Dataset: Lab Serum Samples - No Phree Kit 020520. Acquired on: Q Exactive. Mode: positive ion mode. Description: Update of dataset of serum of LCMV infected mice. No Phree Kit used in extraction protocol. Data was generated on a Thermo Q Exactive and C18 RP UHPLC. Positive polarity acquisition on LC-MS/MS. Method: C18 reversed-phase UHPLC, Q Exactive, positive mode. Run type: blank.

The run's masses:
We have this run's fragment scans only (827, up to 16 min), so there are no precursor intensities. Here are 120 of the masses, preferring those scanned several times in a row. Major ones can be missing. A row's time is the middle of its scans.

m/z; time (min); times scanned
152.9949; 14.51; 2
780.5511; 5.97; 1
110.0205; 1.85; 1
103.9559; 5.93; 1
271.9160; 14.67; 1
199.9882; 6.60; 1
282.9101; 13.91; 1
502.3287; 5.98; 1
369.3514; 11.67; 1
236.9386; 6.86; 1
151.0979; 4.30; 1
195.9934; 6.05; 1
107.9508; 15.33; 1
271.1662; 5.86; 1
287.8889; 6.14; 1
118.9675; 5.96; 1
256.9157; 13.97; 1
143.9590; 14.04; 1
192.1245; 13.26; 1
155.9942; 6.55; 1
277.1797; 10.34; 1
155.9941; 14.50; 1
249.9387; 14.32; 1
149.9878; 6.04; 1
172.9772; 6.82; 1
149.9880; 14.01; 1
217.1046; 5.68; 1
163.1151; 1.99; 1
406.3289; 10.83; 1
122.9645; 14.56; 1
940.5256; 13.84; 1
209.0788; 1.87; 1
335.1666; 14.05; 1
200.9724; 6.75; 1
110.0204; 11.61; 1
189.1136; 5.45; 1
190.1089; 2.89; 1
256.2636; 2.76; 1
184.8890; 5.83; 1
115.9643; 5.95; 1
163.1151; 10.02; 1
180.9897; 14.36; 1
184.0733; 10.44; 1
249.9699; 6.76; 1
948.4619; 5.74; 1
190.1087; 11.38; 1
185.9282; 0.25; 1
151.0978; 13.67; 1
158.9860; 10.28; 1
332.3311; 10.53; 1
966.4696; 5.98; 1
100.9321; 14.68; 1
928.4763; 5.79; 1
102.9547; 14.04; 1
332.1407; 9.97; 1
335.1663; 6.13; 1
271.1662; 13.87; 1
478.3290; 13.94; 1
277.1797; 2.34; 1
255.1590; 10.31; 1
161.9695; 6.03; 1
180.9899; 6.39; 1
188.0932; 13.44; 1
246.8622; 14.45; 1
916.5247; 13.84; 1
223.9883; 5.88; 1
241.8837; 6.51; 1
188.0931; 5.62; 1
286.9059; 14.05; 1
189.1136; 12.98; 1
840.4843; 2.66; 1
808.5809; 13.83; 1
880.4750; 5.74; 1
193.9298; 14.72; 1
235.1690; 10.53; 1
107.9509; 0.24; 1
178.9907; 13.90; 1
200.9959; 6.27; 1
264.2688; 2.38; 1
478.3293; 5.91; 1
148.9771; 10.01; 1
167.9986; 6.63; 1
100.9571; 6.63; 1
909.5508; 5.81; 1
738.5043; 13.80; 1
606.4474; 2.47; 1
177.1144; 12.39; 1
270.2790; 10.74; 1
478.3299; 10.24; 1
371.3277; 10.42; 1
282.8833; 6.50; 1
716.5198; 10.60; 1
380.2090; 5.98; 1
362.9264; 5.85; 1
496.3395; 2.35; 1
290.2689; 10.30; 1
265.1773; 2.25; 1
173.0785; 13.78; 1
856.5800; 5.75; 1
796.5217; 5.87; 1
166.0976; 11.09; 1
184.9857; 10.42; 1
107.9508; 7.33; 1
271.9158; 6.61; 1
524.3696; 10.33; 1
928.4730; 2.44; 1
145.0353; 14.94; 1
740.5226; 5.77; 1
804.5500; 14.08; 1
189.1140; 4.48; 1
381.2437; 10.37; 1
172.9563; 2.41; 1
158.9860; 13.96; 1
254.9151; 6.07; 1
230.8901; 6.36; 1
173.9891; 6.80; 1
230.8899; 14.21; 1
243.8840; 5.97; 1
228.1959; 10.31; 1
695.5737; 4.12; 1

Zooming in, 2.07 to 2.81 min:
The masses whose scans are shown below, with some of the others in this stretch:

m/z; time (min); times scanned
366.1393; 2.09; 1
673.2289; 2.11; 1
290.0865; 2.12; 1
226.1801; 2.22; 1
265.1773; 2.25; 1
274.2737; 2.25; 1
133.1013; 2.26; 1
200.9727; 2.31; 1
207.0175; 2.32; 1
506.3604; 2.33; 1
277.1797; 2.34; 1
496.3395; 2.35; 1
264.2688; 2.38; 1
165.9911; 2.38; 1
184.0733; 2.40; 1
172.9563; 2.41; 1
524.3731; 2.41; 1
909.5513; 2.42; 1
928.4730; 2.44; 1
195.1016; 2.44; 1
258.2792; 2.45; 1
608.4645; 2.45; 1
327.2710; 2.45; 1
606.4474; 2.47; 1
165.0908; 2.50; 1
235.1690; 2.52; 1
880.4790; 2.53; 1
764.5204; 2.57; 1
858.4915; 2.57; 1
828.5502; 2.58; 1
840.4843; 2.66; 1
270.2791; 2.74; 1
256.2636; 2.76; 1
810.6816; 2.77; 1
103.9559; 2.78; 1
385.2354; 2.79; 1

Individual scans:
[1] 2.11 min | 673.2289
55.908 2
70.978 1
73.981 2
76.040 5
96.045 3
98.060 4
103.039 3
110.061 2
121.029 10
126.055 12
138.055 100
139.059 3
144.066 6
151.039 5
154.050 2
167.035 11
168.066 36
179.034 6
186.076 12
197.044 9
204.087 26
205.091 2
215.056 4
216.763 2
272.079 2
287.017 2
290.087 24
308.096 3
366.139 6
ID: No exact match. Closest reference: 6'-SLN, CC(=O)NC1C(O)OC(CO)C(OC2OC(COC3(C(=O)O)CC(O)C(NC(C)=O)C(C(O)C(O)CO)O3)C(O)C(O)C2O)C1O ([M+H-H2O]+ 657.2349), shifted by +15.9949 (+O). That gives C25H41N2O19+. Suggests an extra oxygen (hydroxylated or oxidized form).
Peak formulas, by exact mass: 290.087 = C11H16NO8+ | 215.056 = C9H11O6+ | 204.087 = C8H14NO5+ | 197.044 = C9H9O5+ | 186.076 = C8H12NO4+ | 179.034 = C9H7O4+ | 168.066 = C8H10NO3+ | 167.035 = C8H7O4+ | 154.050 = C7H8NO3+ | 151.039 = C8H7O3+ | 144.066 = C6H10NO3+ | 138.055 = C7H8NO2+ | 126.055 = C6H8NO2+ | 121.029 = C7H5O2+ | 98.060 = C5H8NO+ | 96.045 = C5H6NO+

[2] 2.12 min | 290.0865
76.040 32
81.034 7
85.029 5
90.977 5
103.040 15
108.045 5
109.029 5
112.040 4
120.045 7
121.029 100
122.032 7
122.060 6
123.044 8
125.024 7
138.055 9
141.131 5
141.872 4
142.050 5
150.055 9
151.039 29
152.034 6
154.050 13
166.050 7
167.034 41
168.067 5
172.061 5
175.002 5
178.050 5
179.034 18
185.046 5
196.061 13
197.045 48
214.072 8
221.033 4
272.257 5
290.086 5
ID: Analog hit: N-acetylneuraminate | CC(=O)NC1C(O)CC(O)(C(=O)O)OC1C(O)C(O)CO | [M+H-2H2O]+ | delta +15.9949 | +O. That gives C11H16NO8+. Most simply an extra oxygen (hydroxylated or oxidized form), position undetermined. Treat the relationship as a lead only.
Peak formulas, by exact mass: 290.086 = precursor | 214.072 = C9H12NO5+ (C2H4O3 lost) | 197.045 = C9H9O5+ (C2H7NO3 lost) | 196.061 = C9H10NO4+ (C2H6O4 lost) | 185.046 = C8H9O5+ (C3H7NO3 lost) | 179.034 = C9H7O4+ | 178.050 = C9H8NO3+ | 172.061 = C7H10NO4+ (C4H6O4 lost) | 168.067 = C8H10NO3+ (C3H6O5 lost) | 167.034 = C8H7O4+ (C3H9NO4 lost) | 166.050 = C8H8NO3+ (C3H8O5 lost) | 154.050 = C7H8NO3+ (C4H8O5 lost) | 152.034 = C7H6NO3+ (C4H10O5 lost) | 151.039 = C8H7O3+ (C3H9NO5 lost) | 150.055 = C8H8NO2+ (C3H8O6 lost) | 142.050 = C6H8NO3+ (C5H8O5 lost) | 138.055 = C7H8NO2+ (C4H8O6 lost) | 125.024 = C6H5O3+ (C5H11NO5 lost) | 123.044 = C7H7O2+ (C4H9NO6 lost) | 122.060 = C7H8NO+ (C4H8O7 lost) | 121.029 = C7H5O2+ (C4H11NO6 lost) | 120.045 = C7H6NO+ (C4H10O7 lost) | 112.040 = C5H6NO2+ (C6H10O6 lost) | 108.045 = C6H6NO+ (C5H10O7 lost) | 103.040 = C4H7O3+ (C7H9NO5 lost) | 85.029 = C4H5O2+ | 76.040 = C2H6NO2+

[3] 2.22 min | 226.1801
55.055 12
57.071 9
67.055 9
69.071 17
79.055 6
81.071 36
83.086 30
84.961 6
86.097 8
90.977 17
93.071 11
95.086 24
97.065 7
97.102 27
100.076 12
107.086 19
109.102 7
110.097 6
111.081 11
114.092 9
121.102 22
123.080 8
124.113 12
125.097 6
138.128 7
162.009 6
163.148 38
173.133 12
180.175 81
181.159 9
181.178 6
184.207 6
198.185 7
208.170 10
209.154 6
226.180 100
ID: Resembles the [M+H-H2O]+ spectrum of FA 13:1;O2 (m/z 227.1642); the precursor differs by +HN -O. Ion formula C13H24NO2+. Suggests O replaced by NH (such as acid to amide). Treat the relationship as a lead only.
Peak formulas, by exact mass: 226.180 = precursor | 181.159 = C12H21O+ (CH3NO lost) | 180.175 = C12H22N+ (CH2O2 lost) | 163.148 = C12H19+ (CH5NO2 lost) | 138.128 = C9H16N+ (C4H8O2 lost) | 125.097 = C8H13O+ (C5H11NO lost) | 124.113 = C8H14N+ (C5H10O2 lost) | 121.102 = C9H13+ (C4H11NO2 lost) | 114.092 = C6H12NO+ (C7H12O lost) | 111.081 = C7H11O+ (C6H13NO lost) | 110.097 = C7H12N+ (C6H12O2 lost) | 109.102 = C8H13+ (C5H11NO2 lost) | 107.086 = C8H11+ (C5H13NO2 lost) | 100.076 = C5H10NO+ (C8H14O lost) | 97.102 = C7H13+ (C6H11NO2 lost) | 97.065 = C6H9O+ (C7H15NO lost) | 95.086 = C7H11+ (C6H13NO2 lost) | 93.071 = C7H9+ (C6H15NO2 lost) | 83.086 = C6H11+ (C7H13NO2 lost) | 81.071 = C6H9+ (C7H15NO2 lost) | 79.055 = C6H7+ (C7H17NO2 lost) | 69.071 = C5H9+ (C8H15NO2 lost) | 67.055 = C5H7+ (C8H17NO2 lost) | 57.071 = C4H9+ (C9H15NO2 lost) | 55.055 = C4H7+ (C9H17NO2 lost)

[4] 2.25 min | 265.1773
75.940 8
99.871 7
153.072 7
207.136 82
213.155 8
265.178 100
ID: Ion formula probably C14H26NaO3+. (p = 0.59).
Peak formulas, by exact mass: 265.178 = precursor | 207.136 = C11H20NaO2+ (C3H6O lost)

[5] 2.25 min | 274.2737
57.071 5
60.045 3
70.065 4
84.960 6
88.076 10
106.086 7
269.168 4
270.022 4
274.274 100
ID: Ion formula C16H36NO2+; adduct and structure open. (p = 1.00).
Peak formulas, by exact mass: 274.274 = precursor | 106.086 = C4H12NO2+ (C12H24 lost) | 88.076 = C4H10NO+ (C12H26O lost) | 70.065 = C4H8N+ | 60.045 = C2H6NO+ | 57.071 = C4H9+

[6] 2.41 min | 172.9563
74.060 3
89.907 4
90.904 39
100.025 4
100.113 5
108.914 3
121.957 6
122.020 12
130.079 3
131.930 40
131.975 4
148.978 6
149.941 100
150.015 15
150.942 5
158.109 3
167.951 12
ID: Reads as inorganic or metal-containing ion. (p = 0.80)

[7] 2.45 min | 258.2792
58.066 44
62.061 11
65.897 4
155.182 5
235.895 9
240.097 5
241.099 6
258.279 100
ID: Ion formula C16H36NO+; adduct and structure open. (p = 0.97).
Peak formulas, by exact mass: 258.279 = precursor | 62.061 = C2H8NO+ (C14H28 lost) | 58.066 = C3H8N+

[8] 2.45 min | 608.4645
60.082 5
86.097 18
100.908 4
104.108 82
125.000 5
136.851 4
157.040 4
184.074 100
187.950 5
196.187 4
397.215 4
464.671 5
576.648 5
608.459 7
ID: LPC 24:0, C32H66NO7P, [M+H]+; lysophosphatidylcholine by its class-specific fragments.
Peak formulas, by exact mass: 184.074 = C5H15NO4P+ | 125.000 = C2H6O4P+ | 104.108 = C5H14NO+ | 86.097 = C5H12N+ | 60.082 = C3H10N+

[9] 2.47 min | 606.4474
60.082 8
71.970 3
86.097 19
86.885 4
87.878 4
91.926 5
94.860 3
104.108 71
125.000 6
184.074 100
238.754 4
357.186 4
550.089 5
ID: Level 3: LPC 24:1 | C32H64NO7P | [M+H]+.
Peak formulas, by exact mass: 184.074 = C5H15NO4P+ | 125.000 = C2H6O4P+ | 104.108 = C5H14NO+ | 86.097 = C5H12N+ | 60.082 = C3H10N+

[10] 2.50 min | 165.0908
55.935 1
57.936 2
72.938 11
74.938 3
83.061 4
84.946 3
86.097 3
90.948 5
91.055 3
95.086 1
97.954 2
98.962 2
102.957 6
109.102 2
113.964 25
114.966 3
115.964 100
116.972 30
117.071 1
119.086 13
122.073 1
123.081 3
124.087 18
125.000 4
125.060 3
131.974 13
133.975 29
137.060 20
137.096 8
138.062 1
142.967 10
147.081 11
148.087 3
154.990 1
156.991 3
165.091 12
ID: Ion formula probably C10H13O2+. Much of the strong signal is not assigned to this ion.

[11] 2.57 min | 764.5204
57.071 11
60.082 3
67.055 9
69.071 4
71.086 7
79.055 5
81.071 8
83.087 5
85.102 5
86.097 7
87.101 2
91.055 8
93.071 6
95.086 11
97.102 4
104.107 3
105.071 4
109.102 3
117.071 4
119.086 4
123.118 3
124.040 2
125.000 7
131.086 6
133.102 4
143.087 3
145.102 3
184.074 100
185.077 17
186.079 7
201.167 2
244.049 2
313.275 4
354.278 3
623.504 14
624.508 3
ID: Ion formula C43H75NO8P+; adduct and structure open. (p = 0.95). Class: Glycerophospholipids.
Peak formulas, by exact mass: 184.074 = C5H15NO4P+ | 131.086 = C10H11+ | 125.000 = C2H6O4P+ | 119.086 = C9H11+ | 117.071 = C9H9+ | 105.071 = C8H9+ | 95.086 = C7H11+ | 93.071 = C7H9+ | 91.055 = C7H7+ | 86.097 = C5H12N+ | 85.102 = C6H13+ | 83.087 = C6H11+ | 81.071 = C6H9+ | 79.055 = C6H7+ | 71.086 = C5H11+ | 69.071 = C5H9+ | 67.055 = C5H7+ | 57.071 = C4H9+

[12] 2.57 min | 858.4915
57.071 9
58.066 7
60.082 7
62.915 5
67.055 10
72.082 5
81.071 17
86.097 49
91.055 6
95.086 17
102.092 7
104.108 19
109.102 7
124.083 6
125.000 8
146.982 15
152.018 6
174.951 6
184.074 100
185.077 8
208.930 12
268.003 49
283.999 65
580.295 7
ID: Low-mass fragments fit 109.102 C8H13+, 104.108 C5H14NO+, 102.092 C5H12NO+, 95.086 C7H11+, 91.055 C7H7+, 86.097 C5H12N+, 81.071 C6H9+, 72.082 C4H10N+, 67.055 C5H7+, 60.082 C3H10N+, 58.066 C3H8N+, 57.071 C4H9+. Possible markers: 104.108 (choline). No formula scored well. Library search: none.

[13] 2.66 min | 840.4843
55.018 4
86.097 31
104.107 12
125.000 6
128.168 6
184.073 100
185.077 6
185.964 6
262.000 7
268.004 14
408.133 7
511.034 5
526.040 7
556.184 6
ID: Low-mass fragments fit 104.107 C5H14NO+, 86.097 C5H12N+. No formula scored well. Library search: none.

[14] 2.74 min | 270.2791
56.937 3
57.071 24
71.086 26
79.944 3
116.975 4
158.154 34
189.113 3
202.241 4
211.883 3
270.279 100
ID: Ion C17H36NO+, likely [M+H]+ of C17H35NO; structure open. (p = 0.96).
Possible structures for C17H35NO [M+H]+ (probability): N,N-bis(2-ethylhexyl)formamide, CCCCC(CC)CN(C=O)CC(CC)CCCC, p=0.18 | N,N-dioctylformamide, CCCCCCCCN(C=O)CCCCCCCC, p=0.06 | N-octylnonanamide, CCCCCCCCNC(=O)CCCCCCCC, p=0.04 | none of these, p=0.72
Peak formulas, by exact mass: 270.279 = precursor | 158.154 = C9H20NO+ (C8H16 lost) | 71.086 = C5H11+ (C12H25NO lost) | 57.071 = C4H9+

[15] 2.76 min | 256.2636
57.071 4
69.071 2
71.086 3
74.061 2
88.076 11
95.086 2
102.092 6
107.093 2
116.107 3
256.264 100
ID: Palmitamide, C16H33NO, [M+H]+, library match (level 2). SMILES CCCCCCCCCCCCCCCC(N)=O Branching and double-bond position are not determined by this spectrum.
Peak formulas, by exact mass: 256.264 = precursor | 116.107 = C6H14NO+ (C10H20 lost) | 102.092 = C5H12NO+ (C11H22 lost) | 95.086 = C7H11+ | 88.076 = C4H10NO+ (C12H24 lost) | 74.061 = C3H8NO+ (C13H26 lost) | 71.086 = C5H11+ (C11H23NO lost) | 69.071 = C5H9+ (C11H25NO lost) | 57.071 = C4H9+ (C12H25NO lost)

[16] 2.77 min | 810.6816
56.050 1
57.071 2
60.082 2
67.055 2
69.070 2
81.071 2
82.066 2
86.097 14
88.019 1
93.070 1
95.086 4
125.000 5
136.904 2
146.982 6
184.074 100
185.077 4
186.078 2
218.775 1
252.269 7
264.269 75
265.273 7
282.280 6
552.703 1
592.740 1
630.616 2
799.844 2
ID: Fragments are those of a hexosylceramide. Mass fits HexCer 18:1;O2/24:1, C48H91NO8, as [M+H]+.
Peak formulas, by exact mass: 282.280 = C18H36NO+ | 264.269 = C18H34N+ | 252.269 = C17H34N+

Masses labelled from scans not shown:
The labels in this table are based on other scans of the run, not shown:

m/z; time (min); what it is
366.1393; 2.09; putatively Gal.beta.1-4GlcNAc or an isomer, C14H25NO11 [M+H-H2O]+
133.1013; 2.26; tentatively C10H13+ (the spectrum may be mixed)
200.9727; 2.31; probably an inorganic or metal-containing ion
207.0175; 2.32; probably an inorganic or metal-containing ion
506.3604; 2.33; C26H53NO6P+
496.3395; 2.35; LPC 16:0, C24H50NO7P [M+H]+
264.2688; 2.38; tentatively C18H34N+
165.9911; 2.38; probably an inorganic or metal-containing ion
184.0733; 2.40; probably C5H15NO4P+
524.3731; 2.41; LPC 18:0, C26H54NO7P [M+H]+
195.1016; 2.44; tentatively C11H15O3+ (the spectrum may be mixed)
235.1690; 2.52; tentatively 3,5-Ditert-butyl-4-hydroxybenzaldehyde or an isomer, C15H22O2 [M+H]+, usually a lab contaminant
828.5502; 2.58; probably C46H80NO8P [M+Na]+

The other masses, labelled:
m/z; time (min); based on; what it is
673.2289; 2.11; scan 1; C25H41N2O19+
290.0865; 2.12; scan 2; C11H16NO8+
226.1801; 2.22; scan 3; C13H24NO2+
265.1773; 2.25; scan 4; tentatively C14H26NaO3+
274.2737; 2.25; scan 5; C16H36NO2+
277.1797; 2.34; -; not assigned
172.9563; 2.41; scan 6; probably an inorganic or metal-containing ion
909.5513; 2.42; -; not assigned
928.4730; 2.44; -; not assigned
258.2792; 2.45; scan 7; C16H36NO+
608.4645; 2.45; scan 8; LPC 24:0, C32H66NO7P [M+H]+
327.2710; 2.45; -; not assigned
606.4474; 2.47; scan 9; LPC 24:1, C32H64NO7P [M+H]+
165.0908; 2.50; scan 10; tentatively C10H13O2+ (the spectrum may be mixed)
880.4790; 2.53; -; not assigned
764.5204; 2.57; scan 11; C43H75NO8P+
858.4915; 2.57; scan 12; not assigned
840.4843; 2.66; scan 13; not assigned
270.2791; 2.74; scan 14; probably C17H35NO [M+H]+
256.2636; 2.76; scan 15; putatively Palmitamide or an isomer, C16H33NO [M+H]+, usually a lab contaminant
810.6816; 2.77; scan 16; HexCer 18:1;O2/24:1, C48H91NO8 [M+H]+
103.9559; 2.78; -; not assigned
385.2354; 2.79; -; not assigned